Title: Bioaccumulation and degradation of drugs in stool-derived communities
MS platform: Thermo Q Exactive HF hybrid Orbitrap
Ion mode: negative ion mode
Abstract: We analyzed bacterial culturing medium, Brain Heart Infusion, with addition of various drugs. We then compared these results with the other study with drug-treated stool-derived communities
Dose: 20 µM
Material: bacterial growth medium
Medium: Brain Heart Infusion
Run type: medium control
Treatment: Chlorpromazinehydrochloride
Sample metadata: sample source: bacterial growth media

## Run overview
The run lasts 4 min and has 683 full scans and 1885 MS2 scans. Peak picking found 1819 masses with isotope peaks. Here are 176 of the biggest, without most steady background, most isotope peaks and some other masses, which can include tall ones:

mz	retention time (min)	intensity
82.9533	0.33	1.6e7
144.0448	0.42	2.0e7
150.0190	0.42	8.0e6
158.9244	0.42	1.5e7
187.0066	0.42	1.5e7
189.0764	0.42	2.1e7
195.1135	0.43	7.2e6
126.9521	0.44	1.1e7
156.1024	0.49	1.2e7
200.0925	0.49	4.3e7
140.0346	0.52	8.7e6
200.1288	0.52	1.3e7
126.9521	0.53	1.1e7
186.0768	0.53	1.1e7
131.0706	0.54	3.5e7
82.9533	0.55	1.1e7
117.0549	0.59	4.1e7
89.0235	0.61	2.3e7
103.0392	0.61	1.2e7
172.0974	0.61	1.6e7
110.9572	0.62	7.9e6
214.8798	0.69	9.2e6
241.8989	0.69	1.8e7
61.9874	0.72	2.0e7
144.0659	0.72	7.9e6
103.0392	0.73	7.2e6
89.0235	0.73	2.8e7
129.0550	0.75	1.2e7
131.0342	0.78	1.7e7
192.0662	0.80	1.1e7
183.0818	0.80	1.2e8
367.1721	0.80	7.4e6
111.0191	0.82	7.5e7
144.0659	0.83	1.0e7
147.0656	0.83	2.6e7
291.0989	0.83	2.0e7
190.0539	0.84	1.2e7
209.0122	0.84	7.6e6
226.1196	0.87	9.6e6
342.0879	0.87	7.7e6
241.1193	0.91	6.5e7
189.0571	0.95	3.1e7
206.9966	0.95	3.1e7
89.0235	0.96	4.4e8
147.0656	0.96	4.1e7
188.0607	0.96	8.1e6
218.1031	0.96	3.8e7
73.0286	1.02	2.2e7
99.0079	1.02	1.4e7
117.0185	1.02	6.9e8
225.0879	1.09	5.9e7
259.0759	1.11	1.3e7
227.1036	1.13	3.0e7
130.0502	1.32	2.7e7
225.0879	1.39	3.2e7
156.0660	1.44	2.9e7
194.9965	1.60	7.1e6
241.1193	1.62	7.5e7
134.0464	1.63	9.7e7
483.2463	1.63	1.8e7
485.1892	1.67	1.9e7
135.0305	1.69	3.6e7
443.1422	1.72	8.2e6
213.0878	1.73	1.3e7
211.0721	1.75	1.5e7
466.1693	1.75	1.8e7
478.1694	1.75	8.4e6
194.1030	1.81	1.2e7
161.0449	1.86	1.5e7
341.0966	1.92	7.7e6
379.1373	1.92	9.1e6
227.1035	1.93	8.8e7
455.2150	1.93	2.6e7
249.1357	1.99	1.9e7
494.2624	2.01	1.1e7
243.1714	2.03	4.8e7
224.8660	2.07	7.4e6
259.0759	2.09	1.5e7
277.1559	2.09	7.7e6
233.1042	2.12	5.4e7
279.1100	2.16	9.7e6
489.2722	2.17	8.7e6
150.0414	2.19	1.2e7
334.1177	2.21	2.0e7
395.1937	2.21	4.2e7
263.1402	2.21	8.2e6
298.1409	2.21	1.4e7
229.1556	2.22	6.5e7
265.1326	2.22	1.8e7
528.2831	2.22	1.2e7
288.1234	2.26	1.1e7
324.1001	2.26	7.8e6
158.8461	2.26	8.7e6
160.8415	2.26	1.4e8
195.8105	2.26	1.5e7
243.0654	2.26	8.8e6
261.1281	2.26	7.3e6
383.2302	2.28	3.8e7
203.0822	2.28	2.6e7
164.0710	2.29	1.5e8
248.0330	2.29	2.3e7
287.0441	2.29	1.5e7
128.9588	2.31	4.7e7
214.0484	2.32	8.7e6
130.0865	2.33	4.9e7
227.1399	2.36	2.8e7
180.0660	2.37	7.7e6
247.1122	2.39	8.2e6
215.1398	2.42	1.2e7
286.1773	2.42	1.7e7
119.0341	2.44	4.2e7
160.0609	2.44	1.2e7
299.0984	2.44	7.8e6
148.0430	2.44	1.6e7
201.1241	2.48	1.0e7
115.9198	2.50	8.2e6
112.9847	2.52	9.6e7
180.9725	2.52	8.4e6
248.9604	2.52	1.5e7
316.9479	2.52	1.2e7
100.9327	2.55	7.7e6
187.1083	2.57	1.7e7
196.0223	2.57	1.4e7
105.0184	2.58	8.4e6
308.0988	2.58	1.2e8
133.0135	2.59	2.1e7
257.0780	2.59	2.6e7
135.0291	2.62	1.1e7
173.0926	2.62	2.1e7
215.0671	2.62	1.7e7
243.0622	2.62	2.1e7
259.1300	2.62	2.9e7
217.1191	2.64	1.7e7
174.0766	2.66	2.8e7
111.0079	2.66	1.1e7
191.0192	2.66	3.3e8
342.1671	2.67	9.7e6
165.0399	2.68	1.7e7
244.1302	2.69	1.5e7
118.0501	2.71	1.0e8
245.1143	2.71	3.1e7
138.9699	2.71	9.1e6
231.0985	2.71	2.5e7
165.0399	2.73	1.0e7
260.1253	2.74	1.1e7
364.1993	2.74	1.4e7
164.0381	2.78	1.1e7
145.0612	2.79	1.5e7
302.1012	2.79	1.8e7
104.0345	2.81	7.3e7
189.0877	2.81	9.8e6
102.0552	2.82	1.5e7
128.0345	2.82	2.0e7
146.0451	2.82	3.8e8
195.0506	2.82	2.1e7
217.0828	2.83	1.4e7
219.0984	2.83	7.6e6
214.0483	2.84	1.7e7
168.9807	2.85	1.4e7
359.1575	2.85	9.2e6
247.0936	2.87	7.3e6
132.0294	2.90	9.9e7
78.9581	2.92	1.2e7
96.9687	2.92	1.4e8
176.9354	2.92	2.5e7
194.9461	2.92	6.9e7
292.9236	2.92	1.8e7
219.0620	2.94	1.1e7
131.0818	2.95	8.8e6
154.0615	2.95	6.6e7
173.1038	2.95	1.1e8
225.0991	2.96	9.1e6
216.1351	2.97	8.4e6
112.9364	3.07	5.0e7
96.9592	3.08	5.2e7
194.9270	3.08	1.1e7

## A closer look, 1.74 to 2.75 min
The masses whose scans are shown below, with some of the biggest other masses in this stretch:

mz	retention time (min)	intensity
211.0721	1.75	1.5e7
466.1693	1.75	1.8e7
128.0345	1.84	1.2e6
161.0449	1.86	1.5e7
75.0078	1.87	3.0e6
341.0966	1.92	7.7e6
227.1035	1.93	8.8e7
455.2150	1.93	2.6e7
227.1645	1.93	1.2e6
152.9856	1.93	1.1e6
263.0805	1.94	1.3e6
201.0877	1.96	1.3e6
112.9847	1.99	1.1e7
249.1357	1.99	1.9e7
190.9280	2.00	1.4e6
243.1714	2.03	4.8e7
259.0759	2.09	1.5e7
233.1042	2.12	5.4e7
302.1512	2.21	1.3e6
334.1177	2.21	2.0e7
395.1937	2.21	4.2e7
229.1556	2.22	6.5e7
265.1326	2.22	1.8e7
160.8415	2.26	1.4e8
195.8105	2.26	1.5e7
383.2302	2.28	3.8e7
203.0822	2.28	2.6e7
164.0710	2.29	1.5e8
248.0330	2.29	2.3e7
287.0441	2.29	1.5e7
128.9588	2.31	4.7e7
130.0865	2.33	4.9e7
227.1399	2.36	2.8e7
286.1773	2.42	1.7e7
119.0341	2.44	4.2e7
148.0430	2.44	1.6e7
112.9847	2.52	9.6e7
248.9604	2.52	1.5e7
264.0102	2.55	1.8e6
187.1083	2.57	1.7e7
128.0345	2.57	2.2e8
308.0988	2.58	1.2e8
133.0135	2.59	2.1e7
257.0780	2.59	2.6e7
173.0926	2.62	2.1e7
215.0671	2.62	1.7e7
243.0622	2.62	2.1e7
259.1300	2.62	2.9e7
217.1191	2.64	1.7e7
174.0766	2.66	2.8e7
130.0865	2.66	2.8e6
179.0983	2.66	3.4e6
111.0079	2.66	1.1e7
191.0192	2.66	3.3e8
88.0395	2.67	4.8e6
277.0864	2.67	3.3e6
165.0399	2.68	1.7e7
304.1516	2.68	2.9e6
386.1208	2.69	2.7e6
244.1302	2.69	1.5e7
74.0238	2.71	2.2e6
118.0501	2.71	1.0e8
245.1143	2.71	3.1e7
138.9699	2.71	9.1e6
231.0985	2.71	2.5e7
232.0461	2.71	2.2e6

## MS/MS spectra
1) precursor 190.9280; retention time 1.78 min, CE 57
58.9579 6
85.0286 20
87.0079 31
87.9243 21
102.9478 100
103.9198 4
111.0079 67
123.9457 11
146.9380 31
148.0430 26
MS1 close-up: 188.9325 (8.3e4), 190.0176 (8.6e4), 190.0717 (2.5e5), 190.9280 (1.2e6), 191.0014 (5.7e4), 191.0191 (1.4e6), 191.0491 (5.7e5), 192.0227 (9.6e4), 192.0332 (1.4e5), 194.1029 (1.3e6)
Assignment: Likely inorganic or metal-containing ion. Confidence 0.80. The spectrum may be mixed.

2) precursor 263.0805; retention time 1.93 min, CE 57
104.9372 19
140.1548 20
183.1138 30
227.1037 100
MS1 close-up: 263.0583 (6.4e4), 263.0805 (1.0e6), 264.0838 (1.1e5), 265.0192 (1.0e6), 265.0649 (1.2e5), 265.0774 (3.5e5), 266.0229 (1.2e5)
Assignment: [M+Cl]- of C10H16N2O4; probably Pyroglutamylvaline, CC(C)C(NC(=O)C1CCC(=O)N1)C(=O)O or a near isomer. Confidence 0.76. Class: Carboxylic acids and derivatives. Another ion of the same compound would help confirm this.
Peaks: 183.1138: C9H15N2O2- | 227.1037: C10H15N2O4-

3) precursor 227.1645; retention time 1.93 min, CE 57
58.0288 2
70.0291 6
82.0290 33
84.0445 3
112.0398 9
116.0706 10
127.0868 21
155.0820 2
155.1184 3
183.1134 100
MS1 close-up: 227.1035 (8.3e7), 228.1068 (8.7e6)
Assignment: No annotation. The spectrum may be mixed.

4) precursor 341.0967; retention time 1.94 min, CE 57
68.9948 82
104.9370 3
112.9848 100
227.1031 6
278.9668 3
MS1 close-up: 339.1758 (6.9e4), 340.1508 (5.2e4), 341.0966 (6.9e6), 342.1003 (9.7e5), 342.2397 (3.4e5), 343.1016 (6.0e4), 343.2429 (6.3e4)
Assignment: Appears at about the same time as scan 2, and together they fit one molecule, C10H16N2O4, as [M+Cl]- there and [M+CF3COO]- here. Tentatively Pyroglutamylvaline, CC(C)C(NC(=O)C1CCC(=O)N1)C(=O)O or a related isomer (C10H16N2O4, [M+CF3COO]-). Confidence 0.57. Class: Carboxylic acids and derivatives. Another ion of the same compound would help confirm this.
Peaks: 68.9948: CF3- | 112.9848: C2F3O2-

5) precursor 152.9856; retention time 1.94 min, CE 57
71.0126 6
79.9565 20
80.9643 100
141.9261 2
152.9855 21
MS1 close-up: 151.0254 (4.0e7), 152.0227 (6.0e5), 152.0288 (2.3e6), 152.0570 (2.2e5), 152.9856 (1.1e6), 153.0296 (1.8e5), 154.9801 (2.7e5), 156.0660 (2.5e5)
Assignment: [M-H]- of C3H6O5S; best candidate, uncertain: 3-Sulfopropanoic acid, O=C(O)CCS(=O)(=O)O. Confidence 0.58. Class: Organic sulfonic acids and derivatives.
Ranked candidates for C3H6O5S [M-H]-: 3-Sulfopropanoic acid, O=C(O)CCS(=O)(=O)O (0.58) | 3-hydroxy-2-oxopropane-1-sulfonic acid, O=C(CO)CS(=O)(=O)O (0.05) | something else (0.37)
Peaks: 71.0126: C3H3O2- | 80.9643: HO3S- | 152.9855: C3H5O5S- (precursor)

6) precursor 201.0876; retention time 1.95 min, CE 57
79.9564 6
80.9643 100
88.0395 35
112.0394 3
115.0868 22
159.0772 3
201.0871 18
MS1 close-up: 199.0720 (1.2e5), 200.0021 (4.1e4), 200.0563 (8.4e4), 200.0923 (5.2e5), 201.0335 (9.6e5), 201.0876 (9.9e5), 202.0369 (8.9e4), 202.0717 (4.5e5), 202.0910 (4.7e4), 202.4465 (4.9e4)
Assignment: Ion formula C8H13N2O4-; adduct and structure open. Some main peaks are unassigned, so the spectrum may be mixed. The spectrum may be mixed.

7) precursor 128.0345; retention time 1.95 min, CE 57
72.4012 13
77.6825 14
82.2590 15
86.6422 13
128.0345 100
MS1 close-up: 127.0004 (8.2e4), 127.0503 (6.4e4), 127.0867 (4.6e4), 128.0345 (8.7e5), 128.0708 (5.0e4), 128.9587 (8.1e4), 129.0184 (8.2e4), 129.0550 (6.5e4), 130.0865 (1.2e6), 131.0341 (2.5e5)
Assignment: Ion formula probably C5H6NO3-. A better scan would help confirm this.

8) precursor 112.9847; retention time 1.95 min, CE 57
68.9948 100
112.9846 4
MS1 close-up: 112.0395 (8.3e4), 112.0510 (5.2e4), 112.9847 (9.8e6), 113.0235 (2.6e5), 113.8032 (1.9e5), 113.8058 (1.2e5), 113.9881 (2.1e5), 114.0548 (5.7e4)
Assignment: Likely Trifluoroacetic acid, O=C(O)C(F)(F)F (C2HF3O2, [M-H]-). Confidence 0.77. Class: Carboxylic acids and derivatives. A better scan would help confirm this.
Ranked candidates for C2HF3O2 [M-H]-: Trifluoroacetic acid, O=C(O)C(F)(F)F (0.77) | something else (0.23)
Peaks: 68.9948: CF3- | 112.9846: C2F3O2- (precursor)

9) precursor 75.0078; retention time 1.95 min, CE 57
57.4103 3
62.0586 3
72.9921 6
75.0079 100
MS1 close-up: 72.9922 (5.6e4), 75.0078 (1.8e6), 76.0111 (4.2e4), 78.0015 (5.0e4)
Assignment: Ion formula C2H3O3-; adduct and structure open. A better scan would help confirm this.

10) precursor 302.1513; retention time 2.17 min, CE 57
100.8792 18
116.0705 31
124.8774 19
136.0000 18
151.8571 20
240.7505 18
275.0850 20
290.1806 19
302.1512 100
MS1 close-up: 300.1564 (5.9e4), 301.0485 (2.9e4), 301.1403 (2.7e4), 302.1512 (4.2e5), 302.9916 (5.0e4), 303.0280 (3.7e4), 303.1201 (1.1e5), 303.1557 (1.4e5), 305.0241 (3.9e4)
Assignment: Ion formula C16H20N3O3-; adduct and structure open. A better scan would help confirm this. Some main peaks are unassigned, so the spectrum may be mixed.

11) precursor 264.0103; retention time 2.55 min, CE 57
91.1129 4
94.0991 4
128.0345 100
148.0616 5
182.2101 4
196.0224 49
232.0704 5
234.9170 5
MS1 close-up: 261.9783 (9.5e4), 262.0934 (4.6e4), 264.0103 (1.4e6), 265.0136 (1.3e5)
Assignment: Ranked ion formulas (unconfirmed): C8H11NO5PS-, score 0.38.

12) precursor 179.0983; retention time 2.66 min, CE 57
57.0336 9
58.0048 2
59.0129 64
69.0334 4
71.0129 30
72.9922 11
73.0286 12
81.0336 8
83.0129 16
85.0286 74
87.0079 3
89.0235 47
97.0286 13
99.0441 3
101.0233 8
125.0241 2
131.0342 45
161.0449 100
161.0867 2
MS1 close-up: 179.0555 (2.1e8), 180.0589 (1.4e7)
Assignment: Unassigned. The spectrum may be mixed.

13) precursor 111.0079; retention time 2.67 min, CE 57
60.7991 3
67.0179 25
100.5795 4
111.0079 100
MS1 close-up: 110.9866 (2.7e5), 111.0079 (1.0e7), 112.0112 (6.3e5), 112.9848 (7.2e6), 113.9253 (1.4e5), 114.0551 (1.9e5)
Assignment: C5H3O3-; most likely C5H4O3 as [M-H]-. No structure assigned. A better scan would help confirm this. Confidence 0.92.
Ranked candidates for C5H4O3 [M-H]-: Citraconic anhydride, CC1=CC(=O)OC1=O (0.08) | 2-Furoic acid, O=C(O)c1ccco1 (0.05) | 4-hydroxy-5-methylidenefuran-2-one, C=C1OC(=O)C=C1O (0.04) | 3-Furoic acid, O=C(O)c1ccoc1 (0.03) | something else (0.80)
Peaks: 67.0179: C4H3O- | 111.0079: C5H3O3- (precursor)

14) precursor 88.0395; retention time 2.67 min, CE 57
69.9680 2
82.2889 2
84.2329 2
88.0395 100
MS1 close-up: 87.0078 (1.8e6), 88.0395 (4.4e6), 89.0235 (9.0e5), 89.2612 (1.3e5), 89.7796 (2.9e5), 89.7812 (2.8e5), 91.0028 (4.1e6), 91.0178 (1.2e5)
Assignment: Ion formula probably C3H6NO2-. May be an in-source fragment.

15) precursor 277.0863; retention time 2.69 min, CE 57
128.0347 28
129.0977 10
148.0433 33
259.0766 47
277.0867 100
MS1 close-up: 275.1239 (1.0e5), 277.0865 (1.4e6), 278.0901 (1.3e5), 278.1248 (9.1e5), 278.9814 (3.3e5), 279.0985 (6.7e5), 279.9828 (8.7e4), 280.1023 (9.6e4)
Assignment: Ion formula C10H17N2O5S-; adduct and structure open. Confidence 0.99. Class: Carboxylic acids and derivatives.
Peaks: 128.0347: C5H6NO3- | 148.0433: C5H10NO2S- | 277.0867: C10H17N2O5S- (precursor)

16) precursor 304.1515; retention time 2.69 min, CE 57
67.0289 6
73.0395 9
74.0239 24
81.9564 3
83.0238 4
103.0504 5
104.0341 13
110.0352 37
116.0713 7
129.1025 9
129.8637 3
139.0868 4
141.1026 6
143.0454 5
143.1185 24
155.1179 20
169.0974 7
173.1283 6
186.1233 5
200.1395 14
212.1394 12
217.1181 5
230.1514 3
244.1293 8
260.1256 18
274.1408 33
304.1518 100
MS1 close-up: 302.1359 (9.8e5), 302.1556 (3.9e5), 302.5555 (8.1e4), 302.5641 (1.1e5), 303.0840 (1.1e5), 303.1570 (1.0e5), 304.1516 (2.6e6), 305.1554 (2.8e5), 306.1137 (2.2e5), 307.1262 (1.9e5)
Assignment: Ion formula probably C12H22N3O6-. Confidence 0.51.
Peaks: 67.0289: C3H3N2- | 73.0395: C2H5N2O- | 74.0239: C2H4NO2- | 83.0238: C3H3N2O- | 103.0504: C3H7N2O2- | 104.0341: C3H6NO3- | 110.0352: C4H4N3O- | 116.0713: C5H10NO2- | 129.1025: C6H13N2O- | 139.0868: C7H11N2O- | 141.1026: C7H13N2O- | 143.0454: C5H7N2O3- | 143.1185: C7H15N2O- | 155.1179: C8H15N2O- | 169.0974: C8H13N2O2- | 173.1283: C8H17N2O2- | 186.1233: C8H16N3O2- | 200.1395: C9H18N3O2- | 212.1394: C10H18N3O2- | 217.1181: C9H17N2O4- | 244.1293: C10H18N3O4- | 274.1408: C11H20N3O5- | 304.1518: C12H22N3O6- (precursor)

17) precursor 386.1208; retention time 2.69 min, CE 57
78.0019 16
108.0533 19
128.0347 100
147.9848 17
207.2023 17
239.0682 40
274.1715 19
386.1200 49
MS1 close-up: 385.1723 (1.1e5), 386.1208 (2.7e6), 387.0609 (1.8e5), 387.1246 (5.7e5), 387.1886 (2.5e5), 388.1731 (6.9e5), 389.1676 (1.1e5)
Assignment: Ion formula C15H20N3O9-; adduct and structure open. A better scan would help confirm this. Confidence 0.97.
Peaks: 128.0347: C5H6NO3- | 386.1200: C15H20N3O9- (precursor)

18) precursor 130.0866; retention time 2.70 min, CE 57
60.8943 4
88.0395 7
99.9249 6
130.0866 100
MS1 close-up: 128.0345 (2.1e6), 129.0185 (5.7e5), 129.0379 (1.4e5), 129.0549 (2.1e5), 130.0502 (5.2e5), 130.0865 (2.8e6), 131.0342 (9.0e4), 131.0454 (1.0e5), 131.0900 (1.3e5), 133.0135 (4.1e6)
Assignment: Ion formula probably C6H12NO2-. May be an in-source fragment.

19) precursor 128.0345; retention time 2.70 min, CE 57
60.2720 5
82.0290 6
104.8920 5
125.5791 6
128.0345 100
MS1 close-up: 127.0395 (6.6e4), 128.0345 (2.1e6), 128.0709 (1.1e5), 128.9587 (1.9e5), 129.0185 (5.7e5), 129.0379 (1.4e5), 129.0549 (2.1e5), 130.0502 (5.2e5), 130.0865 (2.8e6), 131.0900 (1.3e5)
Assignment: Ion formula C5H6NO3-; adduct and structure open. A better scan would help confirm this.

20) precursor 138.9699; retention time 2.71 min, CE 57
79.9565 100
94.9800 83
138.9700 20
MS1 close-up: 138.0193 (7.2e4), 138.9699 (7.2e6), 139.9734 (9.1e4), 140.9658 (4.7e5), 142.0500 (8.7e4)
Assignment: Likely Sulfoacetic acid, O=C(O)CS(=O)(=O)O (C2H4O5S, [M-H]-). Confidence 0.80. Class: Organic sulfonic acids and derivatives.
Ranked candidates for C2H4O5S [M-H]-: Sulfoacetic acid, O=C(O)CS(=O)(=O)O (0.80) | something else (0.20)
Peaks: 94.9800: CH3O3S- | 138.9700: C2H3O5S- (precursor)

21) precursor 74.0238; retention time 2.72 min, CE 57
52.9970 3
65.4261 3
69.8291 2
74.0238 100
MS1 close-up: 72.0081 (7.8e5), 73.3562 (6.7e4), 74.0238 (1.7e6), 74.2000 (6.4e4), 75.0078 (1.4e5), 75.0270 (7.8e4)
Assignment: Ion formula probably C2H4NO2-. May be an in-source fragment.

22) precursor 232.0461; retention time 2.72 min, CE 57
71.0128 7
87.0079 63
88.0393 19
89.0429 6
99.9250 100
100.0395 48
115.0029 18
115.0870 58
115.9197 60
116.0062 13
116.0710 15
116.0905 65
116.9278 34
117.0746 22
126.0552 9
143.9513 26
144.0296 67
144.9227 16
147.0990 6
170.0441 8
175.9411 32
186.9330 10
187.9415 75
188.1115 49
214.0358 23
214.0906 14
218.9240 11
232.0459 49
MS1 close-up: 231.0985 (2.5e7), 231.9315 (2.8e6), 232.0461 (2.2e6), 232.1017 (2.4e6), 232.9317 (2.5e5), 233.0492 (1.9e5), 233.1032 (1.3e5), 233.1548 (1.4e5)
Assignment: Ion formula C8H10NO7-; adduct and structure open. Some main peaks are unassigned, so the spectrum may be mixed. The spectrum may be mixed.

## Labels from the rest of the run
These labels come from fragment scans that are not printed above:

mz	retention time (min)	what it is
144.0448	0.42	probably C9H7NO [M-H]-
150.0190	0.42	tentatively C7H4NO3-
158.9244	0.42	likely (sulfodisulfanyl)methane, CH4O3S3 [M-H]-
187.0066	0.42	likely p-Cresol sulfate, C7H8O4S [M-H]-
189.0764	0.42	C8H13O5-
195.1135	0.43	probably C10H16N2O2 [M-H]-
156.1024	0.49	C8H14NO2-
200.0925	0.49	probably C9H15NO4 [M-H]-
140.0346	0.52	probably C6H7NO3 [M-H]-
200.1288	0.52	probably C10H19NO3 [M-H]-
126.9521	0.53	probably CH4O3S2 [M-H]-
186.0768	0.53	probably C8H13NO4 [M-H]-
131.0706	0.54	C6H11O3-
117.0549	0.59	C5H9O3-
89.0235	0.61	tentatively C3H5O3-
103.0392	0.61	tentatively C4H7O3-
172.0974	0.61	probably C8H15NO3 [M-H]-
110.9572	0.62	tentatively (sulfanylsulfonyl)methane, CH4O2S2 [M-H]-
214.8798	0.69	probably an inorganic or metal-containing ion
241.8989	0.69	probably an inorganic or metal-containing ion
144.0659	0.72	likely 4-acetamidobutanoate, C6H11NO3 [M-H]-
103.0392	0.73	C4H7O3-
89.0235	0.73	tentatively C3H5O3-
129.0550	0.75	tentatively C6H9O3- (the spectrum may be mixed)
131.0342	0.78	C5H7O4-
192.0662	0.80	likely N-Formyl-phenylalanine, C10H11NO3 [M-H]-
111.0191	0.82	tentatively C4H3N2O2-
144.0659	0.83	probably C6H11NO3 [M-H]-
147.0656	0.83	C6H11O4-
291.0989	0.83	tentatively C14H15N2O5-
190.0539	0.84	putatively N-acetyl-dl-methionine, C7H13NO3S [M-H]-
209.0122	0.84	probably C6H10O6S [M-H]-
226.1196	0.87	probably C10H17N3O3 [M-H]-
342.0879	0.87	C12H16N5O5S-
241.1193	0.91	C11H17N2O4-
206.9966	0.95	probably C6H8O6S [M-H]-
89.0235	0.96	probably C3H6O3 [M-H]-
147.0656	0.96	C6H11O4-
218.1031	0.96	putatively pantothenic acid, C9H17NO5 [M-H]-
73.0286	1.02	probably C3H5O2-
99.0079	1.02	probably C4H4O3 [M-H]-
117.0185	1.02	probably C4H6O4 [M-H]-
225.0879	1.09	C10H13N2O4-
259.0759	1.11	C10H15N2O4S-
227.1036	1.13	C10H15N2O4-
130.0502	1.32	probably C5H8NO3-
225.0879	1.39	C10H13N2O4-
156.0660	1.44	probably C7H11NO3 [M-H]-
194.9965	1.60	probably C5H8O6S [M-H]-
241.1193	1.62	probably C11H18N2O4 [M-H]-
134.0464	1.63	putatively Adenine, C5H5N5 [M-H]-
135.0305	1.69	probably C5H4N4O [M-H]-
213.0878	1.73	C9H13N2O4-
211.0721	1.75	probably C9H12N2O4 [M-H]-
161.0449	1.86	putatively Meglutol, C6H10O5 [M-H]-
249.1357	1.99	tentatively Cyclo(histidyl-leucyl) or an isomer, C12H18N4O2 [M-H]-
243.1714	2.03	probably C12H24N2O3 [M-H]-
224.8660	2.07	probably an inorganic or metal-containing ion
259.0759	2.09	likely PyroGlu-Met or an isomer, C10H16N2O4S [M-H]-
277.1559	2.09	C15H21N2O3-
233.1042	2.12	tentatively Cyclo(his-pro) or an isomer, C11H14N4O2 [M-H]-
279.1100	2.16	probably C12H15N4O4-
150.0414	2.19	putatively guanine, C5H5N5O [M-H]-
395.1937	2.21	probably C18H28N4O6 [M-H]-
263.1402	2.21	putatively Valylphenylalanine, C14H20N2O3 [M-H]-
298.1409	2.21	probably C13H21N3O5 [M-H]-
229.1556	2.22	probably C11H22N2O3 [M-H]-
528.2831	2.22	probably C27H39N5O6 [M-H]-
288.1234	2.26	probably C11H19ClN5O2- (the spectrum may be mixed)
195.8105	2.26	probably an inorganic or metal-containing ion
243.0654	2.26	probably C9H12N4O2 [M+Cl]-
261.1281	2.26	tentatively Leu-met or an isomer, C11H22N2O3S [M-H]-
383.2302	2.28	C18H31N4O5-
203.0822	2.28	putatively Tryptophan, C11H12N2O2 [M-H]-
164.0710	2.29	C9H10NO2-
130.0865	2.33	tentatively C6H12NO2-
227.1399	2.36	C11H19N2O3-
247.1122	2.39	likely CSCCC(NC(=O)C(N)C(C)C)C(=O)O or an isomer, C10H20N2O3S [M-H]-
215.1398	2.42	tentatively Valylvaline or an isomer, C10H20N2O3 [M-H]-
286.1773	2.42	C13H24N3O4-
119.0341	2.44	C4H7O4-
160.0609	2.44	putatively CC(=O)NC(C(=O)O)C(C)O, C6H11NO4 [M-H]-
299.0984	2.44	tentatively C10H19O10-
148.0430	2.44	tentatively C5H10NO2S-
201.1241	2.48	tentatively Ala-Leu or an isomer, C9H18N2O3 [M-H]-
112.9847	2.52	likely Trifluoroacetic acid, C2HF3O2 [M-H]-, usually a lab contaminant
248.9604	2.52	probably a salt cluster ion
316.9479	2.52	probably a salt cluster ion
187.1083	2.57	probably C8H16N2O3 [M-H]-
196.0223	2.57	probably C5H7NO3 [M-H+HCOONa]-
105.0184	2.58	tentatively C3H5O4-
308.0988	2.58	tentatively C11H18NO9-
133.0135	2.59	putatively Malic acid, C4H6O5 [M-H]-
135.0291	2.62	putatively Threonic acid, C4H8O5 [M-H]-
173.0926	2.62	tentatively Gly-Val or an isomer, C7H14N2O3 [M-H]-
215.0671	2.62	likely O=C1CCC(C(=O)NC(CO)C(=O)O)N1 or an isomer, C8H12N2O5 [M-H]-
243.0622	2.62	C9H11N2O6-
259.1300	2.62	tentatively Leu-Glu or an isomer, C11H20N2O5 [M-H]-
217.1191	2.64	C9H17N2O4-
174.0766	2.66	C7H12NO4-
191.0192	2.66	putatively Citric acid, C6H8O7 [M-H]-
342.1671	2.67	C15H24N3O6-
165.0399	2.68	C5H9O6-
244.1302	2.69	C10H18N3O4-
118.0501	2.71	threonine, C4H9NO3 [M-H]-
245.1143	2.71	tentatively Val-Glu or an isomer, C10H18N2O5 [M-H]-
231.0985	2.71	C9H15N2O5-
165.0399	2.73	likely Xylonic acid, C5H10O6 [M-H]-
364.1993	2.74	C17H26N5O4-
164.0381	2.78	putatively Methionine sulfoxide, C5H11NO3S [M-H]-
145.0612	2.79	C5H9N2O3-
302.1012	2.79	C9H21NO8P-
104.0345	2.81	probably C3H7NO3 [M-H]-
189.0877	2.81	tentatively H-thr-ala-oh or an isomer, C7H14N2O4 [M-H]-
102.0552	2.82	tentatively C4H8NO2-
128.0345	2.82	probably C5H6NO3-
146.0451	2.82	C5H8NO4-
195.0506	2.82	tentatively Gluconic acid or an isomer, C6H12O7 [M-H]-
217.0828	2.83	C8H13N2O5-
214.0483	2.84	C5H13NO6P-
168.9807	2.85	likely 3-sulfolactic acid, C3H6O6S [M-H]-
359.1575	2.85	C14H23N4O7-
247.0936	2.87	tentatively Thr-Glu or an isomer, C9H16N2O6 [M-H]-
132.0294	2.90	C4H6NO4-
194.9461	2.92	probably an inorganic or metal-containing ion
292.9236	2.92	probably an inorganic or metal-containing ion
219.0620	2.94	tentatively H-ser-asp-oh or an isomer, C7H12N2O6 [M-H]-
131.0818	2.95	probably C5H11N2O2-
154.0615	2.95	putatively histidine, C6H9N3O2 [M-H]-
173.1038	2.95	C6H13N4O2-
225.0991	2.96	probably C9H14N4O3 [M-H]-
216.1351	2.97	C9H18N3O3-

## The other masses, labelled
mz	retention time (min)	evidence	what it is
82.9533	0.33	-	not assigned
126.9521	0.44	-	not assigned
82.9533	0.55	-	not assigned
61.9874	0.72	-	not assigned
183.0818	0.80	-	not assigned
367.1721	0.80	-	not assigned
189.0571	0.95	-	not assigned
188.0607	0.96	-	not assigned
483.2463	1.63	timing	probably [2M-H]- of the molecule that gives 241.1193 (C11H18N2O4)
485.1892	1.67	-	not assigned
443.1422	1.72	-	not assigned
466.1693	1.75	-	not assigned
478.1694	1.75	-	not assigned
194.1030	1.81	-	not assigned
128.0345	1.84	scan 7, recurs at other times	tentatively C5H6NO3- (perhaps background, or a peak's tail)
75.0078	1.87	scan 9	probably C2H3O3-
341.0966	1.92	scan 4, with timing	probably [M+CF3COO]- of the molecule that gives 263.0805 (likely Pyroglutamylvaline or an isomer)
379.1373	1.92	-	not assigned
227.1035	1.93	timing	probably [M-H]- of the molecule that gives 263.0805 (likely Pyroglutamylvaline or an isomer)
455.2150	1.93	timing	probably [2M-H]- of the molecule that gives 263.0805 (likely Pyroglutamylvaline or an isomer)
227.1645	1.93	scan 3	not assigned
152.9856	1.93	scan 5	tentatively 3-Sulfopropanoic acid, C3H6O5S [M-H]-
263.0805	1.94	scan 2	likely Pyroglutamylvaline or an isomer, C10H16N2O4 [M+Cl]-
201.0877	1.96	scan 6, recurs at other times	probably C8H13N2O4- (the spectrum may be mixed) (perhaps background, or a peak's tail)
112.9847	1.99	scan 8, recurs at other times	likely Trifluoroacetic acid, C2HF3O2 [M-H]-, usually a lab contaminant (perhaps background, or a peak's tail)
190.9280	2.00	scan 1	probably an inorganic or metal-containing ion
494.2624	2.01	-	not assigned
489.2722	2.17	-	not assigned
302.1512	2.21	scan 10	probably C16H20N3O3- (the spectrum may be mixed)
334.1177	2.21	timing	probably [M+Cl]- of the molecule that gives 298.1409 (C13H21N3O5)
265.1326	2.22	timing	probably [M+Cl]- of the molecule that gives 229.1556 (C11H22N2O3)
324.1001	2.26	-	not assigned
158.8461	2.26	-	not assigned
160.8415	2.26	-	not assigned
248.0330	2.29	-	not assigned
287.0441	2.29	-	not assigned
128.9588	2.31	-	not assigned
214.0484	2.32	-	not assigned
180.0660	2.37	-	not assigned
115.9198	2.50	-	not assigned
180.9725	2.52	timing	probably [M-H+HCOONa]- of the molecule that gives 112.9847 (likely Trifluoroacetic acid), usually a lab contaminant
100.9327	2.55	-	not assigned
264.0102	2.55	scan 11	not assigned
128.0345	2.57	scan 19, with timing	probably [M-H]- of the molecule that gives 196.0223 (C5H7NO3)
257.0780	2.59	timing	probably [2M-H]- of the molecule that gives 196.0223 (C5H7NO3)
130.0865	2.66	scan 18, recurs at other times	tentatively C6H12NO2- (perhaps background, or a peak's tail)
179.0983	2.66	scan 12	not assigned
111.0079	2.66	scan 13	probably C5H4O3 [M-H]-
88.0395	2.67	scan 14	tentatively C3H6NO2-
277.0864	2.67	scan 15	C10H17N2O5S-
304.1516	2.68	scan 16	tentatively C12H22N3O6-
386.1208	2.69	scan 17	probably C15H20N3O9-
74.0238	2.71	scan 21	tentatively C2H4NO2-
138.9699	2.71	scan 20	likely Sulfoacetic acid, C2H4O5S [M-H]-
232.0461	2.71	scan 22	probably C8H10NO7- (the spectrum may be mixed)
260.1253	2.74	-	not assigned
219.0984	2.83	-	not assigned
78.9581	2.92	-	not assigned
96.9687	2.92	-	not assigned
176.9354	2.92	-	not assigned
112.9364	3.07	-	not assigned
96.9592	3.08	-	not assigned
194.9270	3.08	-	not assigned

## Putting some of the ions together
- At 1.62 min, 2 masses probably come from one molecule, C11H18N2O4: 241.1193 [M-H]- and 483.2463 [2M-H]-.
- At 1.94 min, 4 masses probably come from one molecule, likely Pyroglutamylvaline or an isomer (C10H16N2O4): 263.0805 [M+Cl]-, 227.1035 [M-H]-, 341.0966 [M+CF3COO]- and 455.2150 [2M-H]-.
- At 2.21 min, 2 masses probably come from one molecule, C13H21N3O5: 298.1409 [M-H]- and 334.1177 [M+Cl]-.
- At 2.22 min, 2 masses probably come from one molecule, C11H22N2O3: 229.1556 [M-H]- and 265.1326 [M+Cl]-.
- At 2.52 min, 2 masses probably come from one molecule, likely Trifluoroacetic acid (C2HF3O2), usually a lab contaminant: 112.9847 [M-H]- and 180.9725 [M-H+HCOONa]-.
- At 2.57 min, 3 masses probably come from one molecule, C5H7NO3: 196.0223 [M-H+HCOONa]-, 128.0345 [M-H]- and 257.0780 [2M-H]-.